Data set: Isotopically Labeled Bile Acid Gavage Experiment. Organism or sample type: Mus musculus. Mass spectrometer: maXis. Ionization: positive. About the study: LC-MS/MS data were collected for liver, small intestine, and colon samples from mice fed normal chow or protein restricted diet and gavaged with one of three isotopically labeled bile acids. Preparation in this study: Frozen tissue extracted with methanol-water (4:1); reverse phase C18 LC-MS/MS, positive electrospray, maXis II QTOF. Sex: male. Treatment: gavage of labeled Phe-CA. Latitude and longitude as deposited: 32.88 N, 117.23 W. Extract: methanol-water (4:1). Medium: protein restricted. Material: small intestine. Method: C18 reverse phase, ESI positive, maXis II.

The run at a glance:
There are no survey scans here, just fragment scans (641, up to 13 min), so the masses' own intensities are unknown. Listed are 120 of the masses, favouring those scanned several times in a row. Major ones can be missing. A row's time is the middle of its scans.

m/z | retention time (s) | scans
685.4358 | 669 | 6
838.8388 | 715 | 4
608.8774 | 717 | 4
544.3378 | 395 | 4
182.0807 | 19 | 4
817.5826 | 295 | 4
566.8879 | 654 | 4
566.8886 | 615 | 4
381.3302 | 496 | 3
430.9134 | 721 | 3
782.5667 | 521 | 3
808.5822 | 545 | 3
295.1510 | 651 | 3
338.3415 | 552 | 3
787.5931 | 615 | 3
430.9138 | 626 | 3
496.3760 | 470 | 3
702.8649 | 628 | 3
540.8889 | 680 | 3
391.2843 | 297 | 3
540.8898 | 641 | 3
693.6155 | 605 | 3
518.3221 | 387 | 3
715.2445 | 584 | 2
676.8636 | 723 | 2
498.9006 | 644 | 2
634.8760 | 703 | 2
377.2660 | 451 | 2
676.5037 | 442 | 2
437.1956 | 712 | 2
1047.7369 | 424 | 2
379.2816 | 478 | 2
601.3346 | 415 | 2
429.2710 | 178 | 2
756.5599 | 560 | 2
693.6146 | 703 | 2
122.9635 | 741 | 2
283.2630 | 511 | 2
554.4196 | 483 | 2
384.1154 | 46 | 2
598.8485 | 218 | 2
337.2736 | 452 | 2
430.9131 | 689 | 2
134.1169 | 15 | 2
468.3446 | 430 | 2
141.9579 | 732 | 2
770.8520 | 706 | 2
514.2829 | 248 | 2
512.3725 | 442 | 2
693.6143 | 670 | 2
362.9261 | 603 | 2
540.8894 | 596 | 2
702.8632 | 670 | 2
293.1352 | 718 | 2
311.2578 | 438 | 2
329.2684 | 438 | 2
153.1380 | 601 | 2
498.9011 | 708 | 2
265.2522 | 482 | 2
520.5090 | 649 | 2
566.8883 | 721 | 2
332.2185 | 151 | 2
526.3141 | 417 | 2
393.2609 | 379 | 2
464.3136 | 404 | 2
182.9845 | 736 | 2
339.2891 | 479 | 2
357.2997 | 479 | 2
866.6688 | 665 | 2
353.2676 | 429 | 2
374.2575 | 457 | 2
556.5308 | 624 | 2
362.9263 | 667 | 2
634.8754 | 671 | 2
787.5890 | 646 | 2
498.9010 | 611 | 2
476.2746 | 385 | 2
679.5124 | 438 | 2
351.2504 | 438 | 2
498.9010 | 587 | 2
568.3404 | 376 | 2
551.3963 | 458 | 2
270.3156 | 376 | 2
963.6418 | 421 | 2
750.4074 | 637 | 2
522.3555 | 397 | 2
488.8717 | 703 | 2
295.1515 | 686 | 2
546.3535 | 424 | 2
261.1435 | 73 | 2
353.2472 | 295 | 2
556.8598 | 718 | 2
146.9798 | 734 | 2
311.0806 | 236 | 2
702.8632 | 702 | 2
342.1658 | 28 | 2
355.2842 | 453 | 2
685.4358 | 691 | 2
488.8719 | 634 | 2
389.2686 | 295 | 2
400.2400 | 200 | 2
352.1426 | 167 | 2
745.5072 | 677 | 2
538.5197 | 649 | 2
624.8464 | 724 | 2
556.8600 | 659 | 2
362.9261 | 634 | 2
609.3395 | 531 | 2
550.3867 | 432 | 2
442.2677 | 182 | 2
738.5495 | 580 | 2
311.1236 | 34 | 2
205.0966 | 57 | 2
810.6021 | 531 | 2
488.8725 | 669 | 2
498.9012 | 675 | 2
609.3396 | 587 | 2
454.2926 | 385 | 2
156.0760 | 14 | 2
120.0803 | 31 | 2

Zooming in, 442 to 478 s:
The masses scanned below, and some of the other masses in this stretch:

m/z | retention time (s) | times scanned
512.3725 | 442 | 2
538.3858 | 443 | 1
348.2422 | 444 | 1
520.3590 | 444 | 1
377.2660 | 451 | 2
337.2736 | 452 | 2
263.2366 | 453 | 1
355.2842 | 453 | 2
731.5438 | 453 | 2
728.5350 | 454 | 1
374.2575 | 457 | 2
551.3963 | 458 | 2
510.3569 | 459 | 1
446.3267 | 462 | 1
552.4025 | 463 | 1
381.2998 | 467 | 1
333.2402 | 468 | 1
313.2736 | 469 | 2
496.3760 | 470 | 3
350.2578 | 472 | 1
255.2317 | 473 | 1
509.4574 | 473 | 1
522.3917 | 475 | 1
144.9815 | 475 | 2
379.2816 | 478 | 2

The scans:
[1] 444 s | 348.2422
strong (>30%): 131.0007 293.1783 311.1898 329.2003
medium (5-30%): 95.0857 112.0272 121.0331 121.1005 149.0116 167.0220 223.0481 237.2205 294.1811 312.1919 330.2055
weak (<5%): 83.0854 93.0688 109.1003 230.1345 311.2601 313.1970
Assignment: Small ions: 121.1005 C9H13+, 95.0857 C7H11+. Formula: undetermined. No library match.

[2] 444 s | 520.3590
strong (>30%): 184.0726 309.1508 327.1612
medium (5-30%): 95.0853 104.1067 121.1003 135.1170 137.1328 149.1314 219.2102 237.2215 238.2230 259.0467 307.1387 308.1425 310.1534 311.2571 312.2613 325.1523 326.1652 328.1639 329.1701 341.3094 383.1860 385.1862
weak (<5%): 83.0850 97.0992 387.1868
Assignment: Small ions: 149.1314 C11H17+, 135.1170 C10H15+, 121.1003 C9H13+, 104.1067 C5H14NO+, 95.0853 C7H11+. Formula: undetermined. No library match.

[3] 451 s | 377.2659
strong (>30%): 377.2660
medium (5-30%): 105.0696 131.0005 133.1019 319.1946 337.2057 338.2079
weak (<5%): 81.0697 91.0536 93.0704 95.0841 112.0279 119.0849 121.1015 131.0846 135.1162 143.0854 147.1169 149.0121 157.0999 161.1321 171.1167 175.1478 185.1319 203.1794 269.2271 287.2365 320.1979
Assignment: Ion formula probably C21H38NaO4+. Another ion of the same compound would help confirm this.
Peak formulas, by exact mass: 81.0697 C6H9+; 91.0536 C7H7+; 93.0704 C7H9+; 105.0696 C8H9+; 119.0849 C9H11+; 121.1015 C9H13+; 131.0846 C10H11+; 135.1162 C10H15+; 143.0854 C11H11+; 147.1169 C11H15+; 157.0999 C12H13+; 161.1321 C12H17+; 171.1167 C13H15+; 175.1478 C13H19+; 185.1319 C14H17+; 203.1794 C15H23+; 287.2365 C20H31O+; 377.2660 precursor

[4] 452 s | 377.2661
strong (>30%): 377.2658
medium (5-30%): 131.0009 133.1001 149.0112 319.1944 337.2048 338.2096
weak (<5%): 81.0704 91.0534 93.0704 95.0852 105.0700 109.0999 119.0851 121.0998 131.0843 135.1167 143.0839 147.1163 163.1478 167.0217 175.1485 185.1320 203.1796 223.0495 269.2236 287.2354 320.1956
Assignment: The ion is C21H38NaO4+. Another ion of the same compound would help confirm this.

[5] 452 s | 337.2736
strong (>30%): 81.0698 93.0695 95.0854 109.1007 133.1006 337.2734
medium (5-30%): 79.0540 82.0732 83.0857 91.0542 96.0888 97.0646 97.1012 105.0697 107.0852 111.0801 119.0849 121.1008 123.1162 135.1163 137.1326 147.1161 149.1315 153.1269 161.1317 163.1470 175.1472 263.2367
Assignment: The ion is C21H37O3+.
Peak formulas, by exact mass: 79.0540 C6H7+; 81.0698 C6H9+; 83.0857 C6H11+; 91.0542 C7H7+; 93.0695 C7H9+; 95.0854 C7H11+; 97.0646 C6H9O+; 97.1012 C7H13+; 105.0697 C8H9+; 107.0852 C8H11+; 109.1007 C8H13+; 111.0801 C7H11O+; 119.0849 C9H11+; 121.1008 C9H13+; 123.1162 C9H15+; 133.1006 C10H13+; 135.1163 C10H15+; 137.1326 C10H17+; 147.1161 C11H15+ loss of C10H22O3; 149.1315 C11H17+ loss of C10H20O3; 153.1269 C10H17O+ loss of C11H20O2; 161.1317 C12H17+ loss of C9H20O3; 163.1470 C12H19+ loss of C9H18O3; 175.1472 C13H19+ loss of C8H18O3; 263.2367 C18H31O+ loss of C3H6O2; 337.2734 precursor

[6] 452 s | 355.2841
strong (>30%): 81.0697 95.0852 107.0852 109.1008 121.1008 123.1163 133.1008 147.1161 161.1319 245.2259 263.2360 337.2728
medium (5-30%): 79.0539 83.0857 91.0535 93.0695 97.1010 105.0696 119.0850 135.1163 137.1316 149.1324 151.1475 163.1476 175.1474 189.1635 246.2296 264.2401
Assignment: Ion C21H39O4+, likely [M+H]+ of C21H38O4; structure open.
Peak formulas, by exact mass: 79.0539 C6H7+; 81.0697 C6H9+; 83.0857 C6H11+; 91.0535 C7H7+; 93.0695 C7H9+; 95.0852 C7H11+; 97.1010 C7H13+; 105.0696 C8H9+; 107.0852 C8H11+; 109.1008 C8H13+; 119.0850 C9H11+; 121.1008 C9H13+; 123.1163 C9H15+; 133.1008 C10H13+; 135.1163 C10H15+; 137.1316 C10H17+; 147.1161 C11H15+; 149.1324 C11H17+; 151.1475 C11H19+; 161.1319 C12H17+; 163.1476 C12H19+ loss of C9H20O4; 175.1474 C13H19+; 189.1635 C14H21+; 245.2259 C18H29+; 263.2360 C18H31O+ loss of C3H8O3; 337.2728 C21H37O3+ loss of H2O

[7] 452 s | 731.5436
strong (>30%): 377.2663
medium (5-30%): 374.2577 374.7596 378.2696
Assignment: Comes out with scan 6, and the two masses fit one molecule, C21H38O4, as [M+H]+ there and [2M+Na]+ here. That would make the ion C42H76NaO8+.

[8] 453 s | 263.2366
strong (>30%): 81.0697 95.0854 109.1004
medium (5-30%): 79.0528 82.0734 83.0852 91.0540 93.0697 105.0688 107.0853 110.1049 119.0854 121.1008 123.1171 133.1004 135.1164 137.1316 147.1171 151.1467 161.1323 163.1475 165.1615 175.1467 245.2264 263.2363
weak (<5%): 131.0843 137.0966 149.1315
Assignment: The ion is C18H31O+.
Peak formulas, by exact mass: 81.0697 C6H9+ loss of C12H22O; 83.0852 C6H11+ loss of C12H20O; 91.0540 C7H7+ loss of C11H24O; 93.0697 C7H9+ loss of C11H22O; 95.0854 C7H11+ loss of C11H20O; 105.0688 C8H9+ loss of C10H22O; 107.0853 C8H11+ loss of C10H20O; 109.1004 C8H13+ loss of C10H18O; 119.0854 C9H11+ loss of C9H20O; 121.1008 C9H13+ loss of C9H18O; 123.1171 C9H15+ loss of C9H16O; 131.0843 C10H11+; 133.1004 C10H13+ loss of C8H18O; 135.1164 C10H15+ loss of C8H16O; 137.0966 C9H13O+ loss of C9H18; 137.1316 C10H17+ loss of C8H14O; 147.1171 C11H15+ loss of C7H16O; 149.1315 C11H17+ loss of C7H14O; 151.1467 C11H19+ loss of C7H12O; 161.1323 C12H17+ loss of C6H14O; 163.1475 C12H19+ loss of C6H12O; 175.1467 C13H19+ loss of C5H12O; 245.2264 C18H29+ loss of H2O; 263.2363 precursor

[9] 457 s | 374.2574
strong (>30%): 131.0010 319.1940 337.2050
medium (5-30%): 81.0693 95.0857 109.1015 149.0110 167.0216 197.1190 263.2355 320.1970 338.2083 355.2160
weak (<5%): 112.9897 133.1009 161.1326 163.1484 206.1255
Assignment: Small ions: 109.1015 C8H13+, 95.0857 C7H11+, 81.0693 C6H9+. Formula: undetermined. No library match.

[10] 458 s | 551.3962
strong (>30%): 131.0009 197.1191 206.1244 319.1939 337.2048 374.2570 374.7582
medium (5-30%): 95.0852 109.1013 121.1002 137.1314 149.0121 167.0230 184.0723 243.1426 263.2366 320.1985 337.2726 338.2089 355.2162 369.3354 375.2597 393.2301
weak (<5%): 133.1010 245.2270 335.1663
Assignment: Small ions: 137.1314 C10H17+, 121.1002 C9H13+, 109.1013 C8H13+, 95.0852 C7H11+. Formula: undetermined. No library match.

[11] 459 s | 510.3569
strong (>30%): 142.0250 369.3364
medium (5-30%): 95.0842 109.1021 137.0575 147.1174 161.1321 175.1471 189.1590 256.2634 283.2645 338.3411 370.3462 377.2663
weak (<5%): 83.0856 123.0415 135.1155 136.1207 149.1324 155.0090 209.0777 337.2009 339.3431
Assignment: Fragments are those of a lysophosphatidylethanolamine. Mass fits LPE 20:0, C25H52NO7P, as [M+H]+.
Peak formulas, by exact mass: 83.0856 C6H11+; 95.0842 C7H11+; 135.1155 C10H15+; 142.0250 C2H9NO4P+; 149.1324 C11H17+; 155.0090 C3H8O5P+; 161.1321 C12H17+; 175.1471 C13H19+; 256.2634 C16H34NO+; 338.3411 C22H44NO+ loss of C3H9O6P; 369.3364 C23H45O3+ loss of C2H8NO4P; 377.2663 C23H37O4+

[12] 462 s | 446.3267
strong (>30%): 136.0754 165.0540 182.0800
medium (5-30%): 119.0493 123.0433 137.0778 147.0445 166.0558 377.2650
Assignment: The ion is C27H44NO4+.
Peak formulas, by exact mass: 119.0493 C8H7O+; 123.0433 C7H7O2+; 136.0754 C8H10NO+; 147.0445 C9H7O2+; 165.0540 C9H9O3+; 182.0800 C9H12NO3+

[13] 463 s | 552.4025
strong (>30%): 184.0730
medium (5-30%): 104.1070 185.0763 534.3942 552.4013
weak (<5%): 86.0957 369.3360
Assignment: [M+H]+ of LPC 20:0, C28H58NO7P (rule-based lipid annotation).
Peak formulas, by exact mass: 86.0957 C5H12N+; 104.1070 C5H14NO+; 184.0730 C5H15NO4P+; 369.3360 C23H45O3+ loss of C5H14NO4P; 552.4013 precursor

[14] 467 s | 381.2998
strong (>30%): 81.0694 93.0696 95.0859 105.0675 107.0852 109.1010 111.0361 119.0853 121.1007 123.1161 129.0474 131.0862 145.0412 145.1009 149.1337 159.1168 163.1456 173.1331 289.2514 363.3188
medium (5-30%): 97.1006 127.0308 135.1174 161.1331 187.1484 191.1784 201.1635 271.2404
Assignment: Ion C23H41O4+, likely [M+H]+ of C23H40O4; structure open. Class: Glycerolipids.
Peak formulas, by exact mass: 81.0694 C6H9+; 93.0696 C7H9+; 95.0859 C7H11+; 97.1006 C7H13+; 107.0852 C8H11+; 109.1010 C8H13+; 119.0853 C9H11+; 121.1007 C9H13+; 123.1161 C9H15+; 145.1009 C11H13+; 159.1168 C12H15+; 187.1484 C14H19+; 191.1784 C14H23+ loss of C9H18O4; 201.1635 C15H21+; 271.2404 C20H31+; 289.2514 C20H33O+ loss of C3H8O3

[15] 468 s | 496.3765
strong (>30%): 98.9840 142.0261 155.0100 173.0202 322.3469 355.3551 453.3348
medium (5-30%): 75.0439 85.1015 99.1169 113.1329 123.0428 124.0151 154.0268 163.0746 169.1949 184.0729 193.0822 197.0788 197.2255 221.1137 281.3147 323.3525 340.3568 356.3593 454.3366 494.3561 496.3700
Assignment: The ion is C25H55NO6P+.
Peak formulas, by exact mass: 75.0439 C3H7O2+; 85.1015 C6H13+; 98.9840 H4O4P+; 99.1169 C7H15+; 113.1329 C8H17+; 123.0428 C7H7O2+; 124.0151 C2H7NO3P+; 142.0261 C2H9NO4P+; 154.0268 C3H9NO4P+; 155.0100 C3H8O5P+; 163.0746 C10H11O2+; 169.1949 C12H25+; 173.0202 C3H10O6P+; 184.0729 C5H15NO4P+; 197.2255 C14H29+; 322.3469 C22H44N+; 340.3568 C22H46NO+ loss of C3H9O5P; 355.3551 C23H47O2+ loss of C2H8NO4P; 496.3700 precursor

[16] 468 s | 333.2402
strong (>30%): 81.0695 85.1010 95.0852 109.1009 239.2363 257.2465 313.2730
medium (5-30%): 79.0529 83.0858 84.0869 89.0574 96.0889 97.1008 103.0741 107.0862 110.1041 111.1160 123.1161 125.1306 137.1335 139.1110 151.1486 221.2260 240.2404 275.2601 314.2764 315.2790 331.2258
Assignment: The ion is C21H33O3+.
Peak formulas, by exact mass: 81.0695 C6H9+; 83.0858 C6H11+; 85.1010 C6H13+; 95.0852 C7H11+; 97.1008 C7H13+; 103.0741 C5H11O2+; 109.1009 C8H13+; 111.1160 C8H15+; 123.1161 C9H15+; 139.1110 C9H15O+ loss of C12H18O2; 151.1486 C11H19+ loss of C10H14O3; 221.2260 C16H29+ loss of C5H4O3

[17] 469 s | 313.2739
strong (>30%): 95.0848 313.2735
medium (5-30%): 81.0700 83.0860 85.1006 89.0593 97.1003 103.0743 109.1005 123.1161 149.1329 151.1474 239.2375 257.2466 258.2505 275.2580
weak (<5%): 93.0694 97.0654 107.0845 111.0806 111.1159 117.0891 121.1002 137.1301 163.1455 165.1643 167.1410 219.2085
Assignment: The ion is C19H37O3+.
Peak formulas, by exact mass: 81.0700 C6H9+; 83.0860 C6H11+; 85.1006 C6H13+; 93.0694 C7H9+; 95.0848 C7H11+; 97.0654 C6H9O+; 97.1003 C7H13+; 103.0743 C5H11O2+; 107.0845 C8H11+; 109.1005 C8H13+; 111.0806 C7H11O+; 111.1159 C8H15+; 121.1002 C9H13+; 123.1161 C9H15+ loss of C10H22O3; 149.1329 C11H17+; 151.1474 C11H19+ loss of C8H18O3; 257.2466 C16H33O2+ loss of C3H4O; 275.2580 C16H35O3+ loss of C3H2; 313.2735 precursor

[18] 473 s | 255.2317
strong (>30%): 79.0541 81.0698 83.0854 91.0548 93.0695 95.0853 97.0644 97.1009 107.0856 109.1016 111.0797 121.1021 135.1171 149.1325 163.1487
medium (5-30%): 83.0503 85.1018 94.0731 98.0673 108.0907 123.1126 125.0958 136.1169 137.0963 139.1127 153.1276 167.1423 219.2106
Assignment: The ion is C16H31O2+. Class: Fatty Acyls.
Peak formulas, by exact mass: 79.0541 C6H7+; 81.0698 C6H9+ loss of C10H22O2; 83.0854 C6H11+ loss of C10H20O2; 85.1018 C6H13+ loss of C10H18O2; 91.0548 C7H7+; 93.0695 C7H9+; 95.0853 C7H11+ loss of C9H20O2; 97.0644 C6H9O+ loss of C10H22O; 97.1009 C7H13+ loss of C9H18O2; 107.0856 C8H11+; 109.1016 C8H13+ loss of C8H18O2; 111.0797 C7H11O+ loss of C9H20O; 125.0958 C8H13O+ loss of C8H18O; 135.1171 C10H15+; 137.0963 C9H13O+; 153.1276 C10H17O+ loss of C6H14O; 167.1423 C11H19O+ loss of C5H12O; 219.2106 C16H27+ loss of 2 H2O

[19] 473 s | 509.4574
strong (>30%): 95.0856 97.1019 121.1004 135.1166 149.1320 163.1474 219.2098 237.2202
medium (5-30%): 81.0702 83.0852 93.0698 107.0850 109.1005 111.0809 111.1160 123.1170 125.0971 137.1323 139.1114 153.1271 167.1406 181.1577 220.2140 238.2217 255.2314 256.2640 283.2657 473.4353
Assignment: The ion is C32H61O4+.
Peak formulas, by exact mass: 81.0702 C6H9+; 83.0852 C6H11+; 93.0698 C7H9+; 95.0856 C7H11+; 97.1019 C7H13+; 107.0850 C8H11+; 109.1005 C8H13+; 111.0809 C7H11O+; 111.1160 C8H15+; 121.1004 C9H13+; 123.1170 C9H15+; 135.1166 C10H15+; 137.1323 C10H17+; 139.1114 C9H15O+; 149.1320 C11H17+; 153.1271 C10H17O+; 163.1474 C12H19+; 181.1577 C12H21O+; 219.2098 C16H27+; 237.2202 C16H29O+; 255.2314 C16H31O2+; 473.4353 C32H57O2+ loss of 2 H2O

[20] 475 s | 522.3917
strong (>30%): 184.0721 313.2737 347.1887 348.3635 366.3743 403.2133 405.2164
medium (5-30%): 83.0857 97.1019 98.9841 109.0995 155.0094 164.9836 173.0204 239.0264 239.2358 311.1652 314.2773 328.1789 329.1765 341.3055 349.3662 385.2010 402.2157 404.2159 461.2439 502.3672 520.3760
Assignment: The ion is C27H57NO6P+.

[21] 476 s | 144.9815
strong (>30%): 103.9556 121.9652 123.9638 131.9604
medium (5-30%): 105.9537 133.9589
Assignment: Reads as inorganic or metal-containing ion.

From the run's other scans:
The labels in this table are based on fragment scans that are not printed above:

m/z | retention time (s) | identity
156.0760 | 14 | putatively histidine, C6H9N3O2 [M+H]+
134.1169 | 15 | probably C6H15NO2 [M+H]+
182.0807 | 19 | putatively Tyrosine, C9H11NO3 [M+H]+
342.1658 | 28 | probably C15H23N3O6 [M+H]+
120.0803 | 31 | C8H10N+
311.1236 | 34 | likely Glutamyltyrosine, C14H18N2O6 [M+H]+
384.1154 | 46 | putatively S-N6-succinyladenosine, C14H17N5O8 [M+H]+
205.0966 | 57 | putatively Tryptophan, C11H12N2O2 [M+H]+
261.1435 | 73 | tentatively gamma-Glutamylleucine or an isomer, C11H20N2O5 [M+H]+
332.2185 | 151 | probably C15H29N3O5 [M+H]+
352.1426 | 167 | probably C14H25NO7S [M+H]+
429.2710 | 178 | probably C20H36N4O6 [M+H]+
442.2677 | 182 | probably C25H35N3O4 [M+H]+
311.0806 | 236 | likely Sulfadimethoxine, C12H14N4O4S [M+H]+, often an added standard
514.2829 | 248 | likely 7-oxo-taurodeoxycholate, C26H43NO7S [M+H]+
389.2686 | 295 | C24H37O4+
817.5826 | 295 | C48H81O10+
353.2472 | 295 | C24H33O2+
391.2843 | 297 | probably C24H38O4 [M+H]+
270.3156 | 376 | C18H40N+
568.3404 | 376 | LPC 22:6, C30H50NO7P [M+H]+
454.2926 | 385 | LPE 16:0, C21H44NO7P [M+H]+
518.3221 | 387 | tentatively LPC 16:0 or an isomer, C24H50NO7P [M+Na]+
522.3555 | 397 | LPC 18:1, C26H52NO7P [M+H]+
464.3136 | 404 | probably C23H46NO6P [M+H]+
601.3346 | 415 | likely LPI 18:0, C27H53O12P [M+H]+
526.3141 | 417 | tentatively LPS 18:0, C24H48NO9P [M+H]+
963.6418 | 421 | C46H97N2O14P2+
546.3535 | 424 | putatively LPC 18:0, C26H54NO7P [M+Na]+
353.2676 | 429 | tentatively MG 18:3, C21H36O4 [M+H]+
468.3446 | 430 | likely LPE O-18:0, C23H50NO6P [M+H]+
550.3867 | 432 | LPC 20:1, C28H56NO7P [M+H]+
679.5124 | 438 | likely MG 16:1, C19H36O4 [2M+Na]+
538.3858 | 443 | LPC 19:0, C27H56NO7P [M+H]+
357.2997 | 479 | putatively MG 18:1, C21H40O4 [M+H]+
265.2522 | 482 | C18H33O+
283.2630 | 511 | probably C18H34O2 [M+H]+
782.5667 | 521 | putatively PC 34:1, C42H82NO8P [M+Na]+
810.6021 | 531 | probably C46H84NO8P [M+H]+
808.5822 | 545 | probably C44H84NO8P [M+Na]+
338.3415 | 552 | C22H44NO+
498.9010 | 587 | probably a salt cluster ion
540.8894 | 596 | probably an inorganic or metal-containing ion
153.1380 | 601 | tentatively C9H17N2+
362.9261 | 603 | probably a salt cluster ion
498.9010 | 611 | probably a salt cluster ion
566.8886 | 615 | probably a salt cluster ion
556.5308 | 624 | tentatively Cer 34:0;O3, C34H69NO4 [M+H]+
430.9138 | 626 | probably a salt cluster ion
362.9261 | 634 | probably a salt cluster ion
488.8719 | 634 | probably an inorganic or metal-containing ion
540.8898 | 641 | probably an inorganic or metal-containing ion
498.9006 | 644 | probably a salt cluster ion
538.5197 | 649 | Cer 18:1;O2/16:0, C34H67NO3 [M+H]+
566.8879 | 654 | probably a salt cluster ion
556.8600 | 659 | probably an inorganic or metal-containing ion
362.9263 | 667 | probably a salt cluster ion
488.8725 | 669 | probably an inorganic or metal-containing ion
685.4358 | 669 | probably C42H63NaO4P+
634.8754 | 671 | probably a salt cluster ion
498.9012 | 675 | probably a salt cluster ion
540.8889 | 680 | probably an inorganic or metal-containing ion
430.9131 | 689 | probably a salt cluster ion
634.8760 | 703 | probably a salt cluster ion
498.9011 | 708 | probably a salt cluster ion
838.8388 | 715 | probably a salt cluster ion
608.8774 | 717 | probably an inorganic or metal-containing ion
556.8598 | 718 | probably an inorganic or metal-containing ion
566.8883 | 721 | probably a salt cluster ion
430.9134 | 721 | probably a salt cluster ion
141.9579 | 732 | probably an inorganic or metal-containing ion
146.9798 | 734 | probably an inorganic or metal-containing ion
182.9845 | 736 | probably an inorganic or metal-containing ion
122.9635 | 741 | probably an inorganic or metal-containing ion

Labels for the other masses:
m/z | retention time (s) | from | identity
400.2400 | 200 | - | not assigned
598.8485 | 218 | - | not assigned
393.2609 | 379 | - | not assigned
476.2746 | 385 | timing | probably [M+Na]+ of the molecule that gives 454.2926 (LPE 16:0)
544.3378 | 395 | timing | probably [M+Na]+ of the molecule that gives 522.3555 (LPC 18:1)
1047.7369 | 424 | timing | probably [2M+H]+ of the molecule that gives 546.3535 (putatively LPC 18:0)
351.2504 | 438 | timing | probably [M+Na]+ of the molecule that gives 679.5124 (likely MG 16:1)
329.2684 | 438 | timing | probably [M+H]+ of the molecule that gives 679.5124 (likely MG 16:1)
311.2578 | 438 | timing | probably [M+H-H2O]+ of the molecule that gives 679.5124 (likely MG 16:1)
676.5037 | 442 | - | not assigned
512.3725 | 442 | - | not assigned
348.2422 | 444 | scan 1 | not assigned
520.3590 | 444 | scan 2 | not assigned
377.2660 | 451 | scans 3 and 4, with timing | probably [M+Na]+ of the molecule that gives 355.2842 (C21H38O4)
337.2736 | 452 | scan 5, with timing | probably [M+H-H2O]+ of the molecule that gives 355.2842 (C21H38O4)
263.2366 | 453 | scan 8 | C18H31O+
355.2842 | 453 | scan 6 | probably C21H38O4 [M+H]+
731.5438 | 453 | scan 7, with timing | probably [2M+Na]+ of the molecule that gives 355.2842 (C21H38O4)
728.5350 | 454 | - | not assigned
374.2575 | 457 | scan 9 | not assigned
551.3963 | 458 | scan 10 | not assigned
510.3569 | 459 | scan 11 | LPE 20:0, C25H52NO7P [M+H]+
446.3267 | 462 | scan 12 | C27H44NO4+
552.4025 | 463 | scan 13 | LPC 20:0, C28H58NO7P [M+H]+
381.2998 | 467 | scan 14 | probably C23H40O4 [M+H]+
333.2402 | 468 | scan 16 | C21H33O3+
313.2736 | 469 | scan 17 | C19H37O3+
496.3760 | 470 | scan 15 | C25H55NO6P+
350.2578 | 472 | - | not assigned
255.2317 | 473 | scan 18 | C16H31O2+
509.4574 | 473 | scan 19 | C32H61O4+
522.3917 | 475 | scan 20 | probably C27H57NO6P+
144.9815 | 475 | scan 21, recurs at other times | probably an inorganic or metal-containing ion (perhaps background, or a peak's tail)
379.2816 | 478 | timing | probably [M+Na]+ of the molecule that gives 357.2997 (putatively MG 18:1)
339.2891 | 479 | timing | probably [M+H-H2O]+ of the molecule that gives 357.2997 (putatively MG 18:1)
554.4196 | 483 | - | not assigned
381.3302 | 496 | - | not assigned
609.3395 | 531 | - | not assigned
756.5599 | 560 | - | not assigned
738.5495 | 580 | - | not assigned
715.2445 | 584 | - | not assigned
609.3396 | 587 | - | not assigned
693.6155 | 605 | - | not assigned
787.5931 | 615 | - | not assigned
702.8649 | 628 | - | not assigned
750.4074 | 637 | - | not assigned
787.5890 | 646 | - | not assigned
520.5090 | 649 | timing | probably [M+H-H2O]+ of the molecule that gives 538.5197 (Cer 18:1;O2/16:0)
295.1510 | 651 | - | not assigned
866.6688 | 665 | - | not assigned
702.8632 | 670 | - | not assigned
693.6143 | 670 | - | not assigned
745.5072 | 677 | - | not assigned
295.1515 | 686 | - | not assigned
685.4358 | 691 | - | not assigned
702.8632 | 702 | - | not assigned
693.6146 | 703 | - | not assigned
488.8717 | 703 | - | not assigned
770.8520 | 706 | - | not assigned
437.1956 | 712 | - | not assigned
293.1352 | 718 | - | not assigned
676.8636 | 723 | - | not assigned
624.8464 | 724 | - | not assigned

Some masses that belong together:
- At 385 s, 2 masses probably come from one molecule, LPE 16:0 (C21H44NO7P): 454.2926 [M+H]+ and 476.2746 [M+Na]+.
- At 397 s, 2 masses probably come from one molecule, LPC 18:1 (C26H52NO7P): 522.3555 [M+H]+ and 544.3378 [M+Na]+.
- At 424 s, 2 masses probably come from one molecule, putatively LPC 18:0 (C26H54NO7P): 546.3535 [M+Na]+ and 1047.7369 [2M+H]+.
- At 438 s, 4 masses probably come from one molecule, likely MG 16:1 (C19H36O4): 679.5124 [2M+Na]+, 329.2684 [M+H]+, 351.2504 [M+Na]+ and 311.2578 [M+H-H2O]+.
- At 453 s, 4 masses probably come from one molecule, C21H38O4: 355.2842 [M+H]+, 377.2660 [M+Na]+, 337.2736 [M+H-H2O]+ and 731.5438 [2M+Na]+.
- At 479 s, 3 masses probably come from one molecule, putatively MG 18:1 (C21H40O4): 357.2997 [M+H]+, 379.2816 [M+Na]+ and 339.2891 [M+H-H2O]+.
- At 649 s, 2 masses probably come from one molecule, Cer 18:1;O2/16:0 (C34H67NO3): 538.5197 [M+H]+ and 520.5090 [M+H-H2O]+.